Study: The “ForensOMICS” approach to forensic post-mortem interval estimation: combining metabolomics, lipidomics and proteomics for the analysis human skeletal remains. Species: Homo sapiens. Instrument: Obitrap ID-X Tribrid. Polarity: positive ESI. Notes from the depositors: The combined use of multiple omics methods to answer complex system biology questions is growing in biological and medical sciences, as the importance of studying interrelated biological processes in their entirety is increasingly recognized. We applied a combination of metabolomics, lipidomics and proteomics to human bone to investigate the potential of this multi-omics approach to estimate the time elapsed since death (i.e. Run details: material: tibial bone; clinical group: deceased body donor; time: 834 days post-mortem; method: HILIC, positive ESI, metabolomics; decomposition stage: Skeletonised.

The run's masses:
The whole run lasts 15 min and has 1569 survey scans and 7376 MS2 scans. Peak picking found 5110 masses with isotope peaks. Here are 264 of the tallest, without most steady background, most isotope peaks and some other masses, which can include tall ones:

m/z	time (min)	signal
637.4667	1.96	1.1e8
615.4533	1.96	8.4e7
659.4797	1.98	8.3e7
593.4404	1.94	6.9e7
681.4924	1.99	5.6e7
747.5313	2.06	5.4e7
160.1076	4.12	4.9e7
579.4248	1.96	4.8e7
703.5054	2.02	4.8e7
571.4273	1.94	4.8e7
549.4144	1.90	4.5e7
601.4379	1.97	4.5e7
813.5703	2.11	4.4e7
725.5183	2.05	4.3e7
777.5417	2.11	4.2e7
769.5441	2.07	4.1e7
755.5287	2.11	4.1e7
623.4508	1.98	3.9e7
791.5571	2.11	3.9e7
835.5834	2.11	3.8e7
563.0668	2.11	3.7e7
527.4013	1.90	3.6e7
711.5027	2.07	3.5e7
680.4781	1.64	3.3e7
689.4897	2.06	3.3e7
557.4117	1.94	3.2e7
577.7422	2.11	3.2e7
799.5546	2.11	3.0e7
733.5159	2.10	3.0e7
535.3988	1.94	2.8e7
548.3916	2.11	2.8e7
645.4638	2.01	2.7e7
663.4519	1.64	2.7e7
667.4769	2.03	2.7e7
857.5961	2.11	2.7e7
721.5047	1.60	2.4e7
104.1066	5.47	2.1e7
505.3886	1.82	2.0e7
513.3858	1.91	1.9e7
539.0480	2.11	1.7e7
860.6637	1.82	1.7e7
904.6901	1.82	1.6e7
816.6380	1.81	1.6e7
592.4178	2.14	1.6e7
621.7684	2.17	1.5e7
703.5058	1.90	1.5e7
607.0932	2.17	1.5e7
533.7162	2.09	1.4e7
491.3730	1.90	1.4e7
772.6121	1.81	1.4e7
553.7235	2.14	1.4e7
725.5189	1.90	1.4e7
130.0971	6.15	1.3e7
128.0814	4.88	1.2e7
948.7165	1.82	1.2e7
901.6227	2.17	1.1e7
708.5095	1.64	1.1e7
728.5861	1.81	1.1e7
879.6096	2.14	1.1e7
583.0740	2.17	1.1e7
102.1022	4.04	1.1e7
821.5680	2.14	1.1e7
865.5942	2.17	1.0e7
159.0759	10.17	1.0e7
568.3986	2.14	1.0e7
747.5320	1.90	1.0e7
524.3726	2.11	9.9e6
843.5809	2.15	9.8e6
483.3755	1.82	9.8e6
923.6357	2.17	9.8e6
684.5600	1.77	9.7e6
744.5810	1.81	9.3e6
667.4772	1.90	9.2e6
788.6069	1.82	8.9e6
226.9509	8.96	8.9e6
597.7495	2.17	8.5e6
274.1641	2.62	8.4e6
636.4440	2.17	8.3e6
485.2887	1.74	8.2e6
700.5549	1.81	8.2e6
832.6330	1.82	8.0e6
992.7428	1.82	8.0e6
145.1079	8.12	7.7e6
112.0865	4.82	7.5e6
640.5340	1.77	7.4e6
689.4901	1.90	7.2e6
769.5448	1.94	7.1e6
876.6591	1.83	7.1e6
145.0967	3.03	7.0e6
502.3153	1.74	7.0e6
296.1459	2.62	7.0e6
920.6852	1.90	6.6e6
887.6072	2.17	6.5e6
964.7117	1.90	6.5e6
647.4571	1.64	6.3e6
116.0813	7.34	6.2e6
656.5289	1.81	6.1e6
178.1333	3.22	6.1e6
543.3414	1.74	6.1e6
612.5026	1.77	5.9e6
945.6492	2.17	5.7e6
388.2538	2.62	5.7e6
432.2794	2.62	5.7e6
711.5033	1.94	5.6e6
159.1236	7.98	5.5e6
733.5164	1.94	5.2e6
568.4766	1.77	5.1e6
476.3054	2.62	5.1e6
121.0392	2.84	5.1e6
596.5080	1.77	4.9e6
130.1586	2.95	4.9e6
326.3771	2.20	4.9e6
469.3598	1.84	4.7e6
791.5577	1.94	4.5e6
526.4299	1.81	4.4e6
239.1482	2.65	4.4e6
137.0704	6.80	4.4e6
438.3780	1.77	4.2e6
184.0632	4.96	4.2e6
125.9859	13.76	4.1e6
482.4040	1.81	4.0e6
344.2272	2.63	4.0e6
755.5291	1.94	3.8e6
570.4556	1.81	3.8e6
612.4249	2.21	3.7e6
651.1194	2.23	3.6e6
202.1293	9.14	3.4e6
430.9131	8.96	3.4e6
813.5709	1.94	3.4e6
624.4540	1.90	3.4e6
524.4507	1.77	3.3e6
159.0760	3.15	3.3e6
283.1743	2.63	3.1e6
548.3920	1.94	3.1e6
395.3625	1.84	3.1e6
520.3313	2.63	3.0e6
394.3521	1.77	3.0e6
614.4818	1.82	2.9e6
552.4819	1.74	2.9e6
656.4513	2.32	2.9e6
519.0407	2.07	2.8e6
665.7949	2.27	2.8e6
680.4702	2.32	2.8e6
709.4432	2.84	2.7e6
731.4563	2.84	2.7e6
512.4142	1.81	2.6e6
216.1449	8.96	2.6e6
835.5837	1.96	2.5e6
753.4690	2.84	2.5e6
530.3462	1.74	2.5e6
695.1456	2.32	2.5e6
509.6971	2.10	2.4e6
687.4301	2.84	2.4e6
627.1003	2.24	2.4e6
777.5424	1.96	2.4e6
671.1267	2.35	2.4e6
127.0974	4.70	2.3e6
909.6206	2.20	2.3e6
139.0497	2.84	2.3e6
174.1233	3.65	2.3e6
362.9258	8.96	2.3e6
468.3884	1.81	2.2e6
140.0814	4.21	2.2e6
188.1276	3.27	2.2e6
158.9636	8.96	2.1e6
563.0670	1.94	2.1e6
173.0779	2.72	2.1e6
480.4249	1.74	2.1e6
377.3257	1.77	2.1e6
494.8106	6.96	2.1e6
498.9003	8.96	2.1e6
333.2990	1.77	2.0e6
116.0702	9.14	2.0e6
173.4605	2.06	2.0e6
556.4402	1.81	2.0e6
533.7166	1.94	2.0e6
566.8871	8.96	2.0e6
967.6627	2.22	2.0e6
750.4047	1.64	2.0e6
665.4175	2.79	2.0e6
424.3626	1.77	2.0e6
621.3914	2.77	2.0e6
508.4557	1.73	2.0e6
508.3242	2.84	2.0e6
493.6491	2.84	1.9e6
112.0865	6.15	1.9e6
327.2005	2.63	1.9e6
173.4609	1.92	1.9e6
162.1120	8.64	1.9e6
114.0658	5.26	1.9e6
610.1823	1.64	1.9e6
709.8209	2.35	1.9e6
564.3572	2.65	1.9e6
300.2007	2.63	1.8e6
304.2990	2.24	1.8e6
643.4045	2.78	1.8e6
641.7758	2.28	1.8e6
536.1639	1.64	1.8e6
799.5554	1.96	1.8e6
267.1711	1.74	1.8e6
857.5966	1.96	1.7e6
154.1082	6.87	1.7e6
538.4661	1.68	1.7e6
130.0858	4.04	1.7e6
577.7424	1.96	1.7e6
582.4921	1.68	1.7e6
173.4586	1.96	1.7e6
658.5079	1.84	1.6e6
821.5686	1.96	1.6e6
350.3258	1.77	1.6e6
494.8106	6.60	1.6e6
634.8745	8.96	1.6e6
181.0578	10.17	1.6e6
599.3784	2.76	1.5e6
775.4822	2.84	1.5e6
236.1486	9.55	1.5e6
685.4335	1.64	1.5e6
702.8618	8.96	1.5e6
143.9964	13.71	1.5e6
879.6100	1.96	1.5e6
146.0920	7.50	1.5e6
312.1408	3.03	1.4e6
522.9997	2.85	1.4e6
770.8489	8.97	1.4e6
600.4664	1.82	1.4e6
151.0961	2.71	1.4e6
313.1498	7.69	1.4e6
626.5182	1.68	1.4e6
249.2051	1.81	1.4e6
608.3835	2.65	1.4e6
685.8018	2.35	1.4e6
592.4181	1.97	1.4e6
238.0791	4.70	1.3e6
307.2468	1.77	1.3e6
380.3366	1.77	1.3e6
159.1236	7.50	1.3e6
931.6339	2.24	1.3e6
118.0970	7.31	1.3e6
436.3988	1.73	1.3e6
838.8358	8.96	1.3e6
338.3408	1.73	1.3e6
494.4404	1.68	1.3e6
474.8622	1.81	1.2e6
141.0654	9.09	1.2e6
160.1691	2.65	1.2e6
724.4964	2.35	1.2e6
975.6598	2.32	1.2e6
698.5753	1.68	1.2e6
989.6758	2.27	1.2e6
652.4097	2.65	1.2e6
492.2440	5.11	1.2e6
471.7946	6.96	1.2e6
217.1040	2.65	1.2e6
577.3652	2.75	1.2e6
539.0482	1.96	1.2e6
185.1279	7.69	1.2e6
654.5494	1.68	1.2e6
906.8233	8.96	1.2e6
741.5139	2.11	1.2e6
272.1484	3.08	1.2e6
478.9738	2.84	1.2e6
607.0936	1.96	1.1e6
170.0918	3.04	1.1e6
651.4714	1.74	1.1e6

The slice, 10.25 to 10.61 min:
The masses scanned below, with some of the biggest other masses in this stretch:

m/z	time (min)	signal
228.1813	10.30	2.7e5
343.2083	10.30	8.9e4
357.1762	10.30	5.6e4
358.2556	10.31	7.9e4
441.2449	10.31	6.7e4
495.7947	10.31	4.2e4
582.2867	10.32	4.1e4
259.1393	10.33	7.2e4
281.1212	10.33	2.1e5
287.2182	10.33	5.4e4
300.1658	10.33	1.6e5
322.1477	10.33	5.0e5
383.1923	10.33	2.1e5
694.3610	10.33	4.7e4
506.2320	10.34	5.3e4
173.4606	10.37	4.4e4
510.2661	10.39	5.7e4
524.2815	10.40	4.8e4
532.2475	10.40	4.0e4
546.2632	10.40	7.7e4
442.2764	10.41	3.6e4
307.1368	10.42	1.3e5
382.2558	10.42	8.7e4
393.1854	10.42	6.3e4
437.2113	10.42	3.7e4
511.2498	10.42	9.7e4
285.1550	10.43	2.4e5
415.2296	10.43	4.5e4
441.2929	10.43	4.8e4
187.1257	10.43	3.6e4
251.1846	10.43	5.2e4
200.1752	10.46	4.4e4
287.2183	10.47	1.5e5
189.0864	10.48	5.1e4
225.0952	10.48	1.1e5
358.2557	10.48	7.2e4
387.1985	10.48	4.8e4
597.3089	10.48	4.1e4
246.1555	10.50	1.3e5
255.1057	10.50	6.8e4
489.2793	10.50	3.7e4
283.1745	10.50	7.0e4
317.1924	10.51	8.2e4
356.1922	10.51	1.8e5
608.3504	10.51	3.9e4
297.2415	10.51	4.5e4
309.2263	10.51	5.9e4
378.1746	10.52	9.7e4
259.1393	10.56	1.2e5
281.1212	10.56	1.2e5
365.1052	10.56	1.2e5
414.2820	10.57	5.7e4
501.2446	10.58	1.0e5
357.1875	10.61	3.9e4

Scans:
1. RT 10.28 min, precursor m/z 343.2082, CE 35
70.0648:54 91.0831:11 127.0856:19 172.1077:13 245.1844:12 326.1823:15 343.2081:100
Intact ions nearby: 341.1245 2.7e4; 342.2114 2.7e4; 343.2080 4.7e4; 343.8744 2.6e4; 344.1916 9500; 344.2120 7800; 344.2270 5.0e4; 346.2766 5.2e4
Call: Ion C14H27N6O4+, likely [M+H]+ of C14H26N6O4; structure open.
Annotated peaks: 70.0648: C4H8N+; 127.0856: C6H11N2O+; 172.1077: C7H14N3O2+; 245.1844: C12H25N2O3+; 343.2081: precursor

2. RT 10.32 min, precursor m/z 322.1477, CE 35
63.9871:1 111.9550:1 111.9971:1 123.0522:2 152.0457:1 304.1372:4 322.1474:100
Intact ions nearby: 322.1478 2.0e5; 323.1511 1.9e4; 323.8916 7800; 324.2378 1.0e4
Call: Best ion formula, uncertain: C12H21N5NaO4+. This scan alone may not settle the call.
Annotated peaks: 123.0522: C4H8N2NaO+; 304.1372: C12H19N5NaO3+; 322.1474: precursor

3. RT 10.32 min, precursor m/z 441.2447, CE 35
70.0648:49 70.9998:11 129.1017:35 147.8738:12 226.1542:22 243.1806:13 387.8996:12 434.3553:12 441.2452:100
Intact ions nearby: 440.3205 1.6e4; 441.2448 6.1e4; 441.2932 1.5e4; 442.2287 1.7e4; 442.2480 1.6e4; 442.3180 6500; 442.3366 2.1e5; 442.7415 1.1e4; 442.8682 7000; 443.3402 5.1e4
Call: Not annotated.

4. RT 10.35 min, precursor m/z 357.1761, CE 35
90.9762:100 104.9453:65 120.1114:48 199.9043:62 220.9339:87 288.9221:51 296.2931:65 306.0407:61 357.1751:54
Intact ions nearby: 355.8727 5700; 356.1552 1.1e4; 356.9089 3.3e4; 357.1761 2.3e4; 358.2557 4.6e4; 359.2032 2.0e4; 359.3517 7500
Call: Ion formula C15H25N4O6+; adduct and structure open. This scan alone may not settle the call. Much of the strong signal is not assigned to this ion. The spectrum may be mixed.

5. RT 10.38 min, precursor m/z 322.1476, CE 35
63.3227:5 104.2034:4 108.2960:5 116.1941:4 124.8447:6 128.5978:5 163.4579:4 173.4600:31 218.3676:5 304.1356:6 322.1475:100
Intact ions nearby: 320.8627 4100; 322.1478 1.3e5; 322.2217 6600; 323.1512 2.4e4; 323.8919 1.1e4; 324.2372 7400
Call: Best ion formula, uncertain: C12H21N5NaO4+. This scan alone may not settle the call.

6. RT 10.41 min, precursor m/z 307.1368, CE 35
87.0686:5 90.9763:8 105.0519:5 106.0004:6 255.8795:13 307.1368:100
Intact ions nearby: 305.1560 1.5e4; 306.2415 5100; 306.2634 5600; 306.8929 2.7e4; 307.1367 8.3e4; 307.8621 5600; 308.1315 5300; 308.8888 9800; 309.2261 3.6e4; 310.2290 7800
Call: Ion formula C12H20N4NaO4+; adduct and structure open. This ion alone may not settle the call.

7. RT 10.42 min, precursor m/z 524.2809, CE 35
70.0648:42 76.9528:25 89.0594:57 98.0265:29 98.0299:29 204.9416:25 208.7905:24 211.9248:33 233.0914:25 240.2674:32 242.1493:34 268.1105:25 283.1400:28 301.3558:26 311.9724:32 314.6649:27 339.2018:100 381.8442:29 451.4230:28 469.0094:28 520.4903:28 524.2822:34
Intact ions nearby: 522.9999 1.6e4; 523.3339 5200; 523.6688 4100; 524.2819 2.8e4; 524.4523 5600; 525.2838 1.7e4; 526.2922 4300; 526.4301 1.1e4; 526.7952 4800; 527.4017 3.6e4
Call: No annotation.

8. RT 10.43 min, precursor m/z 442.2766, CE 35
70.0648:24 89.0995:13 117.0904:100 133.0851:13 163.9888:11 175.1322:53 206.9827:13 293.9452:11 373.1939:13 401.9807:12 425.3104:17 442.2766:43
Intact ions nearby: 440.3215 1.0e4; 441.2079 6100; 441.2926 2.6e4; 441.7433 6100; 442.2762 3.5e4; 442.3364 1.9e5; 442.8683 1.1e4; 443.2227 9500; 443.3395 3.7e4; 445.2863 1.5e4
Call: No annotation. The spectrum may be mixed.

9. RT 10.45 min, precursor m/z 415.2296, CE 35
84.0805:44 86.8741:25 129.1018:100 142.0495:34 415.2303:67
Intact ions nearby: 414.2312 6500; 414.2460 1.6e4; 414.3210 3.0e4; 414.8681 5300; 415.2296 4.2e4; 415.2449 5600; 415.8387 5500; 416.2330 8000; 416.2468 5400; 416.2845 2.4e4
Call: Best ion formula, uncertain: C17H31N6O6+. This ion alone may not settle the call.
Annotated peaks: 84.0805: C5H10N+; 129.1018: C6H13N2O+; 142.0495: C6H8NO3+; 415.2303: precursor

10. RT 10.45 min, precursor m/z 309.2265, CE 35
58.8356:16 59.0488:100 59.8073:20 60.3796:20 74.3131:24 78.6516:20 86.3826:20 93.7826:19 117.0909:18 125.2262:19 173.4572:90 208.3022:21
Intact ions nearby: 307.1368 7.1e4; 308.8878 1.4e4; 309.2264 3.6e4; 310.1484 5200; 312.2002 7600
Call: Ion C15H33O6+, likely [M+H]+ of C15H32O6; structure open. Much of the strong signal is not assigned to this ion.

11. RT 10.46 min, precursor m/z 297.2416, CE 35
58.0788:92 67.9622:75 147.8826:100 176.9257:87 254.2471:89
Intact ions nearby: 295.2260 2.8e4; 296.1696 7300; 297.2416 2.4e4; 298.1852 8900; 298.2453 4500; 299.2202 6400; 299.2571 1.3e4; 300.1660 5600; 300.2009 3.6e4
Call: Best ion formula, uncertain: C18H33O3+. Much of the strong signal is not assigned to this ion.

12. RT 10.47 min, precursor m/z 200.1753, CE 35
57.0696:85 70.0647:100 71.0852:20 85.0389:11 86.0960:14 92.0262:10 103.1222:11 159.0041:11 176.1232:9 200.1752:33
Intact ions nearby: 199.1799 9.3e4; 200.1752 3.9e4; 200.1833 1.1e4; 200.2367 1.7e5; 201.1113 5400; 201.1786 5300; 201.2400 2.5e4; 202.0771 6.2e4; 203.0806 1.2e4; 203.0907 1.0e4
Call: Ion C10H22N3O+, likely [M+H]+ of C10H21N3O; structure open. Likely class: Carboxylic acids and derivatives. The spectrum may be mixed.
Annotated peaks: 57.0696: C4H9+; 70.0647: C4H8N+; 71.0852: C5H11+; 85.0389: C3H5N2O+; 86.0960: C5H12N+; 92.0262: C6H4O+•; 103.1222: C5H15N2+; 200.1752: precursor
Possible structures for C10H21N3O [M+H]+ (probability): 0.20 N-(5-aminopentyl)pyrrolidine-2-carboxamide, NCCCCCNC(=O)C1CCCN1 (in silico); 0.80 none of these

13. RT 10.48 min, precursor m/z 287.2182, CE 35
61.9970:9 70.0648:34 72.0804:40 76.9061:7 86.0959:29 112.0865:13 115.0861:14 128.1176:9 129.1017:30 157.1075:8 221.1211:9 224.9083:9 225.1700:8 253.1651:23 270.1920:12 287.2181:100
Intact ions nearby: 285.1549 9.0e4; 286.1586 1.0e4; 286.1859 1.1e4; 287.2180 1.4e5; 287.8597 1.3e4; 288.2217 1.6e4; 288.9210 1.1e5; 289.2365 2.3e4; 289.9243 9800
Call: Ion C12H27N6O2+, likely [M+H]+ of C12H26N6O2; structure open. Likely class: Carboxylic acids and derivatives.
Annotated peaks: 70.0648: C4H8N+; 72.0804: C4H10N+; 86.0959: C5H12N+; 112.0865: C5H10N3+; 115.0861: C5H11N2O+; 128.1176: C6H14N3+; 129.1017: C6H13N2O+; 157.1075: C6H13N4O+; 225.1700: C11H21N4O+; 270.1920: C12H24N5O2+; 287.2181: precursor

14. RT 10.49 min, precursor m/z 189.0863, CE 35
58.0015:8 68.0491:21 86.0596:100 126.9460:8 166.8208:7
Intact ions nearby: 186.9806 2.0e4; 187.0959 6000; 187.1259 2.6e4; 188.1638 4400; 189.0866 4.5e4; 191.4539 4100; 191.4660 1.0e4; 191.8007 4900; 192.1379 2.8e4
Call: Ion C7H13N2O4+, likely [M+H]+ of C7H12N2O4; structure open. Likely class: Carboxylic acids and derivatives.
Annotated peaks: 68.0491: C4H6N+; 86.0596: C4H8NO+
Possible structures for C7H12N2O4 [M+H]+ (probability): 0.37 glycyl-hydroxyproline, NCC(=O)N1CC(O)CC1C(=O)O; 0.19 O=C(O)CNC(=O)C1CC(O)CN1; 0.44 none of these

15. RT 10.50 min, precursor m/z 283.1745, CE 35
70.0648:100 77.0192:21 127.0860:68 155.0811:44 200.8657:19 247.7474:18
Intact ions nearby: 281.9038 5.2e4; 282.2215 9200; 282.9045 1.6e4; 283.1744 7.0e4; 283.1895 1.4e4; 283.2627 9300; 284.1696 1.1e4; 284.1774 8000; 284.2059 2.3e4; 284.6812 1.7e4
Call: No confident match or formula.

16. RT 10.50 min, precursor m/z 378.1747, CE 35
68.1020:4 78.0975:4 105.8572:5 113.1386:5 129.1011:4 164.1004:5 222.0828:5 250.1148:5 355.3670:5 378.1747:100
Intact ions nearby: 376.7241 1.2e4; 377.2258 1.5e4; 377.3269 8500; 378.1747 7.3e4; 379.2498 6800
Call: Ion formula C15H25N5NaO5+; adduct and structure open. This ion alone may not settle the call.

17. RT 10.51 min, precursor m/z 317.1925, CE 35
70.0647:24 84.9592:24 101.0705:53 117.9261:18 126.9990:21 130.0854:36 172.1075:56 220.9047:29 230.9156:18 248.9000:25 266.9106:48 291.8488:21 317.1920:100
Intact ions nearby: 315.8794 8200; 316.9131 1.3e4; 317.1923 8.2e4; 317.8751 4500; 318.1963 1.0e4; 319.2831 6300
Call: Best ion formula, uncertain: C12H25N6O4+. This scan alone may not settle the call.

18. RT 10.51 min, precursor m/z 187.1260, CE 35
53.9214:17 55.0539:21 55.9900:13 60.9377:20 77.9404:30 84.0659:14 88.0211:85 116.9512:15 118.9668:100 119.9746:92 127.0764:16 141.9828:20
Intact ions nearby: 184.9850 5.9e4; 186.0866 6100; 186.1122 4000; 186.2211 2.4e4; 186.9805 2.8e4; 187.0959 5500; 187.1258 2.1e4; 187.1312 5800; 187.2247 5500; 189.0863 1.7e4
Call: Ion formula C9H19N2S+; adduct and structure open. This scan alone may not settle the call. Much of the strong signal is not assigned to this ion. The spectrum may be mixed.

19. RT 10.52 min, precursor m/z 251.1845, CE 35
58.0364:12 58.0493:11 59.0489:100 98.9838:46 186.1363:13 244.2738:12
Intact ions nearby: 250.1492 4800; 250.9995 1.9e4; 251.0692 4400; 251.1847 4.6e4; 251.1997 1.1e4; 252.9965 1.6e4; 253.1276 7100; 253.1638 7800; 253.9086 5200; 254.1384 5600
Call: Best ion formula, uncertain: C12H27O5+.
Annotated peaks: 59.0489: C3H7O+
Possible structures for C12H26O5 [M+H]+ (probability): 0.42 Tetrapropylene glycol, CC(O)COC(C)COC(C)COC(C)CO; 0.58 none of these

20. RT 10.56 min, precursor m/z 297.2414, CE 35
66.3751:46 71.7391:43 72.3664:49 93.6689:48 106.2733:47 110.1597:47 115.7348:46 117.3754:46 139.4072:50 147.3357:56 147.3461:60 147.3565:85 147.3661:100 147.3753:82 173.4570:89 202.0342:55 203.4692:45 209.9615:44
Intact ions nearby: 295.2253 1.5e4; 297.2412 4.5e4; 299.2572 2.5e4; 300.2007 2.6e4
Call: Ion formula C18H33O3+; adduct and structure open. This scan alone may not settle the call. Much of the strong signal is not assigned to this ion.

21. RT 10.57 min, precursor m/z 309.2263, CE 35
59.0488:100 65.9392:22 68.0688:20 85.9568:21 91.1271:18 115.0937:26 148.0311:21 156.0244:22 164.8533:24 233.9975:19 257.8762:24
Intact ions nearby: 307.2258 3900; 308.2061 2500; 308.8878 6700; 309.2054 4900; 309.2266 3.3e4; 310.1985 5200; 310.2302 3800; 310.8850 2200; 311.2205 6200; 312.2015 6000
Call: Tentatively PPG (5), CC(O)COC(C)COC(C)COC(C)COC(C)CO (C15H32O6, [M+H]+). Much of the strong signal is not assigned to this ion.

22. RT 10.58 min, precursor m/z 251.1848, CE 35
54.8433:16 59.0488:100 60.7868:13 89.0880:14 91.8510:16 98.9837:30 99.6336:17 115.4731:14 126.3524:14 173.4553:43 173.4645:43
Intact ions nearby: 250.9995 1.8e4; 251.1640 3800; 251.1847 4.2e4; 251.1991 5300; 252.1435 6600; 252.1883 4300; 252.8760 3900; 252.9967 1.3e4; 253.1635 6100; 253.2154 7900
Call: Best ion formula, uncertain: C12H27O5+. Much of the strong signal is not assigned to this ion.

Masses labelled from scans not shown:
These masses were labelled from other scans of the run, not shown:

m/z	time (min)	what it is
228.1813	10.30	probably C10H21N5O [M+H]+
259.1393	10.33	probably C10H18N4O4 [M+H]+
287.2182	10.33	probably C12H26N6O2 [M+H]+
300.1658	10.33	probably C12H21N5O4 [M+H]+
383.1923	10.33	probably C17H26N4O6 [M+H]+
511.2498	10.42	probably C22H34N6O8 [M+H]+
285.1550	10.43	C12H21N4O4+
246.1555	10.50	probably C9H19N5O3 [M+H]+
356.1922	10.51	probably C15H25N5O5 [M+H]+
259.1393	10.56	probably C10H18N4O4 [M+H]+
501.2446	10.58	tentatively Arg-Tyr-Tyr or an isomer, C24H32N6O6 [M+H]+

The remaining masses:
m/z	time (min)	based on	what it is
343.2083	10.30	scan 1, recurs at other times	probably C14H26N6O4 [M+H]+ (perhaps background, or a peak's tail)
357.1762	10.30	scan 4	probably C15H25N4O6+ (the spectrum may be mixed)
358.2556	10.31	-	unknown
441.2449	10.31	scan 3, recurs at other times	unknown (perhaps background, or a peak's tail)
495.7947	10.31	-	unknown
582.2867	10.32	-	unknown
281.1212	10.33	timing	probably [M+Na]+ of the molecule that gives 259.1393 (C10H18N4O4)
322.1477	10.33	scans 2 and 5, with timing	probably [M+Na]+ of the molecule that gives 300.1658 (C12H21N5O4)
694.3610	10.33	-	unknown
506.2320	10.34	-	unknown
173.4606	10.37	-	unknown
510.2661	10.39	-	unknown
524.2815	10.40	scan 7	unknown
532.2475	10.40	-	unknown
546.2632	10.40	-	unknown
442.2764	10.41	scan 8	unknown
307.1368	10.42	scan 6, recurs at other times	probably C12H20N4NaO4+ (perhaps background, or a peak's tail)
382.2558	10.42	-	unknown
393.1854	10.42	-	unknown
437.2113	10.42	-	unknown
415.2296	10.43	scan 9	tentatively C17H31N6O6+
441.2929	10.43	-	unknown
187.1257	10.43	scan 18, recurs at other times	probably C9H19N2S+ (the spectrum may be mixed) (perhaps background, or a peak's tail)
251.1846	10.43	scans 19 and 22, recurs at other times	tentatively C12H27O5+ (perhaps background, or a peak's tail)
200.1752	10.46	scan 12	probably C10H21N3O [M+H]+ (the spectrum may be mixed)
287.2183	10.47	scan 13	probably C12H26N6O2 [M+H]+
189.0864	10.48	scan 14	probably C7H12N2O4 [M+H]+
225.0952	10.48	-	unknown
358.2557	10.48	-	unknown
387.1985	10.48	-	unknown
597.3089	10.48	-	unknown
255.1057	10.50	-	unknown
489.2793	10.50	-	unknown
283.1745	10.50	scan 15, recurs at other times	unknown (perhaps background, or a peak's tail)
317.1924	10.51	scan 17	tentatively C12H25N6O4+
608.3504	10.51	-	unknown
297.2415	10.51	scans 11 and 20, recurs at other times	tentatively C18H33O3+ (the spectrum may be mixed) (perhaps background, or a peak's tail)
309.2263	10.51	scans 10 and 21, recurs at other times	tentatively PPG (5), C15H32O6 [M+H]+ (the spectrum may be mixed), usually a lab contaminant (perhaps background, or a peak's tail)
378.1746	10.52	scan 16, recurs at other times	probably C15H25N5NaO5+ (perhaps background, or a peak's tail)
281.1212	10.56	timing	probably [M+Na]+ of the molecule that gives 259.1393 (C10H18N4O4)
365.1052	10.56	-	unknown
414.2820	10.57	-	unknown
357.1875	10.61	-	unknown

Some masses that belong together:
- At 10.33 min, 2 masses probably come from one molecule, C12H21N5O4: 300.1658 [M+H]+ and 322.1477 [M+Na]+.
- At 10.33 min, 2 masses probably come from one molecule, C10H18N4O4: 259.1393 [M+H]+ and 281.1212 [M+Na]+.
- At 10.56 min, 2 masses probably come from one molecule, C10H18N4O4: 259.1393 [M+H]+ and 281.1212 [M+Na]+.